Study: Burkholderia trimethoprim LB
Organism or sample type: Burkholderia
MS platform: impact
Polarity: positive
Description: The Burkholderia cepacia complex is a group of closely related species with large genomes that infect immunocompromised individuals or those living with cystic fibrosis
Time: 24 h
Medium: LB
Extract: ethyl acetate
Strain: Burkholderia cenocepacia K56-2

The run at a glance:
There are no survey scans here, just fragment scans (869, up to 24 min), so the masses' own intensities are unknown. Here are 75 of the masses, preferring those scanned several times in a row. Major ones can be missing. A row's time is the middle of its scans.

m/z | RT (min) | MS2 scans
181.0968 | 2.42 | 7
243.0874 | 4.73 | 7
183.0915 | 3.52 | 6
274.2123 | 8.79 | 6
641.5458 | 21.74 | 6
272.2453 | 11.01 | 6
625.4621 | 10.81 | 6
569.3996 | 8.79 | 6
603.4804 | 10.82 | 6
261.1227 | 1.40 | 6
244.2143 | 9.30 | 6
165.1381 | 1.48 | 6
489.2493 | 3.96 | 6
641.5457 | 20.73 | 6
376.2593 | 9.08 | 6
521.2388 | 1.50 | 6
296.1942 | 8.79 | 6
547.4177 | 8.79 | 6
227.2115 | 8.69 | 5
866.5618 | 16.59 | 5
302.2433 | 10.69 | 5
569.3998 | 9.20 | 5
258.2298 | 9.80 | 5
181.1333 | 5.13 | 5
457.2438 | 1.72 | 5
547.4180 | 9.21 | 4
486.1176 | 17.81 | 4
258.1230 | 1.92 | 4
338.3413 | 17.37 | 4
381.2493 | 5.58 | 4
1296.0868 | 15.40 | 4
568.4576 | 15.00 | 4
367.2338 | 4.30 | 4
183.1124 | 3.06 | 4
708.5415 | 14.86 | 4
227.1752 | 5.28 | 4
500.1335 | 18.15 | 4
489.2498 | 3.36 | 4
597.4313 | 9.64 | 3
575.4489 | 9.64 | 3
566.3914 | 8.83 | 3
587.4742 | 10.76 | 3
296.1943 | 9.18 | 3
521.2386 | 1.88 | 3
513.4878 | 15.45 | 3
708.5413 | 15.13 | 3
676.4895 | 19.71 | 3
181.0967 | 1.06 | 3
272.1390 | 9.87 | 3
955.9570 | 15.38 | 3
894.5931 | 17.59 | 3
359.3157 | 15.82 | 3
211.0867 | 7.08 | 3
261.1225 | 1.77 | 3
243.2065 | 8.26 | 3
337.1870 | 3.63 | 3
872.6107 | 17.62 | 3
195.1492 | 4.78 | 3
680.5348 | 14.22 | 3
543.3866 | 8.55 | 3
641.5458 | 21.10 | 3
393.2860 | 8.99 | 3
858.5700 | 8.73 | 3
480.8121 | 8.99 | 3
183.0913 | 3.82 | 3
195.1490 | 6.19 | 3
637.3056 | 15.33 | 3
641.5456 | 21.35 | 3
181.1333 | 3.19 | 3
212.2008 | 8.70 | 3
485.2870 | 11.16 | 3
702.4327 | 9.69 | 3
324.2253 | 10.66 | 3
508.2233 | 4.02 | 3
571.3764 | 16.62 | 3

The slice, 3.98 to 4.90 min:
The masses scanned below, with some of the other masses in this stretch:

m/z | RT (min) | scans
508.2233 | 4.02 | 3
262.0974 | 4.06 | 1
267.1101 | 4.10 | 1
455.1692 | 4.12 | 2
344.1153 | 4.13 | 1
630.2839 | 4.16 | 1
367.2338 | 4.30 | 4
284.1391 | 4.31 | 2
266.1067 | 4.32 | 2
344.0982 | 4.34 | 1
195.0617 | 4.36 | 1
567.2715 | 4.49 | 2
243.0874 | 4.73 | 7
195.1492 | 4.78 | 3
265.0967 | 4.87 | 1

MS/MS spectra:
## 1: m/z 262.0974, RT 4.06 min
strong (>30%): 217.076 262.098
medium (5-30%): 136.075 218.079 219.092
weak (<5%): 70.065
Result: [M+H]+ of C16H11N3O; best candidate, uncertain: 10H-indolo[3,2-b]quinoline-11-carboxamide, NC(=O)c1c2ccccc2nc2c1[nH]c1ccccc12.
Possible structures for C16H11N3O [M+H]+ (probability):
- 63% 10H-indolo[3,2-b]quinoline-11-carboxamide, NC(=O)c1c2ccccc2nc2c1[nH]c1ccccc12
- 37% not listed
Peaks:
- 217.076 = C15H9N2+ (loss of CH3NO)
- 219.092 = C15H11N2+ (loss of HNCO)
- 262.098 = precursor

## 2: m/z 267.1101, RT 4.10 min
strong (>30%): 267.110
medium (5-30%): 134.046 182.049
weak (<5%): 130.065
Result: Ion formula probably C14H16N2NaO2+. This ion alone may not settle the call.

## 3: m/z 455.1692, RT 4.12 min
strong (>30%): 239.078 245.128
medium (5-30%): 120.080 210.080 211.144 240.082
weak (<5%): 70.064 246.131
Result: Ion formula probably C24H24N4NaO4+.
Peaks:
- 120.080 = C8H10N+
- 239.078 = C12H12N2NaO2+
- 245.128 = C14H17N2O2+

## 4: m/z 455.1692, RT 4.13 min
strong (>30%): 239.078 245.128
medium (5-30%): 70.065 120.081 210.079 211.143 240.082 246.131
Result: Ion formula probably C24H24N4NaO4+.
Peaks:
- 70.065 = C4H8N+
- 120.081 = C8H10N+
- 239.078 = C12H12N2NaO2+
- 245.128 = C14H17N2O2+

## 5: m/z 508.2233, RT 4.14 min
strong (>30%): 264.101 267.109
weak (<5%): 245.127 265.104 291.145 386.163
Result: Candidate ion formulas, none certain: C26H35N3NaO4S+ 0.15.

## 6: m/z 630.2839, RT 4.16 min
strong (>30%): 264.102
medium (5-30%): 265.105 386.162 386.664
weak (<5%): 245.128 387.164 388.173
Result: Candidate ion formulas, none certain: C32H44N3O8S+ 0.11.

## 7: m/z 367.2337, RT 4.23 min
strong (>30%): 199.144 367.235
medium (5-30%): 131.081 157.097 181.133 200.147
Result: Fragments with one fitting formula: 131.081 C5H11N2O2+. Candidate ion formulas, none certain: C18H31N4O4+ 0.41.

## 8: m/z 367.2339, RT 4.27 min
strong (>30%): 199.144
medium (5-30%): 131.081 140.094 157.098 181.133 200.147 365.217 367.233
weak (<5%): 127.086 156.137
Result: Candidate ion formulas, none certain: C18H31N4O4+ 0.53. Top candidate: [M+H]+ of C18H30N4O4. If C18H31N4O4+: fragment formulas: 199.144 C10H19N2O2+, 181.133 C10H17N2O+, 131.081 C5H11N2O2+.

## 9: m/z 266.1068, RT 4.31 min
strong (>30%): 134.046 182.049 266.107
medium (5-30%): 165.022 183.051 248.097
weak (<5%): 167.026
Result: [M+H]+ of C11H15N5OS, probably CSc1nc(NCC=C(C)CO)c2[nH]cnc2n1.
Possible structures for C11H15N5OS [M+H]+ (probability):
- 73% CSc1nc(NCC=C(C)CO)c2[nH]cnc2n1
- 27% not listed
Peaks:
- 134.046 = C5H4N5+
- 165.022 = C6H5N4S+ from *c1nc(SC)nc2nc[nH]c12
- 167.026 = C7H7N2OS+ (loss of C4H9N3)
- 182.049 = C6H8N5S+ from *Nc1nc(SC)nc2nc[nH]c12
- 248.097 = C11H14N5S+ (loss of H2O)
- 266.107 = precursor

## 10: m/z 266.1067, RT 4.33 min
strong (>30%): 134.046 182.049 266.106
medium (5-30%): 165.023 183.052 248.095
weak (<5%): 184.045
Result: [M+H]+ of C11H15N5OS, probably CSc1nc(NCC=C(C)CO)c2[nH]cnc2n1.
Possible structures for C11H15N5OS [M+H]+ (probability):
- 73% CSc1nc(NCC=C(C)CO)c2[nH]cnc2n1
- 27% not listed
Peaks:
- 134.046 = C5H4N5+
- 165.023 = C6H5N4S+ from *c1nc(SC)nc2nc[nH]c12
- 182.049 = C6H8N5S+ from *Nc1nc(SC)nc2nc[nH]c12
- 248.095 = C11H14N5S+ (loss of H2O)
- 266.106 = precursor

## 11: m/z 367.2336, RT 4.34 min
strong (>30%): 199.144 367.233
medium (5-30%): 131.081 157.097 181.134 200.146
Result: Ion formula probably C18H31N4O4+. This ion alone may not settle the call.
Peaks:
- 131.081 = C5H11N2O2+
- 157.097 = C7H13N2O2+
- 181.134 = C10H17N2O+
- 199.144 = C10H19N2O2+
- 367.233 = precursor

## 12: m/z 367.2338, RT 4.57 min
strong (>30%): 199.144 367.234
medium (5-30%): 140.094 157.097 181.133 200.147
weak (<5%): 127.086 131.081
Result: Candidate ion formulas, none certain: C18H31N4O4+ 0.83. Top candidate: [M+H]+ of C18H30N4O4. If C18H31N4O4+: assigned product ions: 199.144 C10H19N2O2+, 181.133 C10H17N2O+, 157.097 C7H13N2O2+, 131.081 C5H11N2O2+, 127.086 C6H11N2O+.

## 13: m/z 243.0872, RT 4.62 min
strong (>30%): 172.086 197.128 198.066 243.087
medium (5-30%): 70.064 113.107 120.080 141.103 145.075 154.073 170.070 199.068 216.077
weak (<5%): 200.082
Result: lumichrome, Cc1cc2nc3[nH]c(=O)[nH]c(=O)c3nc2cc1C; C12H10N4O2, [M+H]+. No standard was run.
Possible structures for C12H10N4O2 [M+H]+ (probability):
- 96% lumichrome, Cc1cc2nc3[nH]c(=O)[nH]c(=O)c3nc2cc1C
- 4% not listed
Peaks:
- 145.075 = C9H9N2+ (loss of C3H2N2O2)
- 170.070 = C10H8N3+ (loss of C2H3NO2)
- 172.086 = C10H10N3+ (loss of C2HNO2)
- 198.066 = C11H8N3O+ (loss of CH3NO)
- 200.082 = C11H10N3O+ (loss of HNCO)
- 216.077 = C11H10N3O2+ (loss of HCN)
- 243.087 = precursor

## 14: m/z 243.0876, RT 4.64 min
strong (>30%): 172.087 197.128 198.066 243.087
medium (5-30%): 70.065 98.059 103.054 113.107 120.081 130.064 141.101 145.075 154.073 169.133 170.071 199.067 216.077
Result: lumichrome, Cc1cc2nc3[nH]c(=O)[nH]c(=O)c3nc2cc1C; C12H10N4O2, [M+H]+. No standard was run.

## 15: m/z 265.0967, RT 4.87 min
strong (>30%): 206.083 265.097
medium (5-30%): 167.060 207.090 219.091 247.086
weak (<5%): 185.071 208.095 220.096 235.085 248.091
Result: [M+H]+ of C16H12N2O2, probably Perlolyrine, OCc1ccc(-c2nccc3c2[nH]c2ccccc23)o1.
Possible structures for C16H12N2O2 [M+H]+ (probability):
- 74% Perlolyrine, OCc1ccc(-c2nccc3c2[nH]c2ccccc23)o1
- 26% not listed
Peaks:
- 167.060 = C11H7N2+ from *c1nccc2c1[nH]c1ccccc12
- 185.071 = C11H9N2O+ (loss of C5H4O)
- 206.083 = C14H10N2+•
- 219.091 = C15H11N2+ (loss of CH2O2)
- 235.085 = C15H11N2O+ (loss of CH2O)
- 247.086 = C16H11N2O+ (loss of H2O)
- 265.097 = precursor

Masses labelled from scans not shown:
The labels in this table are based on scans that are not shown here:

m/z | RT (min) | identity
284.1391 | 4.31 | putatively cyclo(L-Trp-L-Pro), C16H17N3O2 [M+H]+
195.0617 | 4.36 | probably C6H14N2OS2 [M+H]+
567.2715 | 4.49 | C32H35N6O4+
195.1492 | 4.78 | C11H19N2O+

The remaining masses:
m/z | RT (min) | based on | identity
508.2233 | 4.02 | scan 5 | no label
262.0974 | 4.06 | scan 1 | tentatively 10H-indolo[3,2-b]quinoline-11-carboxamide, C16H11N3O [M+H]+
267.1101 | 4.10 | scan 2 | tentatively C14H16N2NaO2+
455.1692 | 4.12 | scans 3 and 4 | tentatively C24H24N4NaO4+
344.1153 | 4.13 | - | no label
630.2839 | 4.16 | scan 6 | no label
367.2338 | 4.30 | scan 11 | tentatively C18H31N4O4+
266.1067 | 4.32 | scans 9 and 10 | likely CSc1nc(NCC=C(C)CO)c2[nH]cnc2n1, C11H15N5OS [M+H]+
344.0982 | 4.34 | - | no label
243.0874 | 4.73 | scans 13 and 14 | lumichrome, C12H10N4O2 [M+H]+
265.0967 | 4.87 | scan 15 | likely Perlolyrine, C16H12N2O2 [M+H]+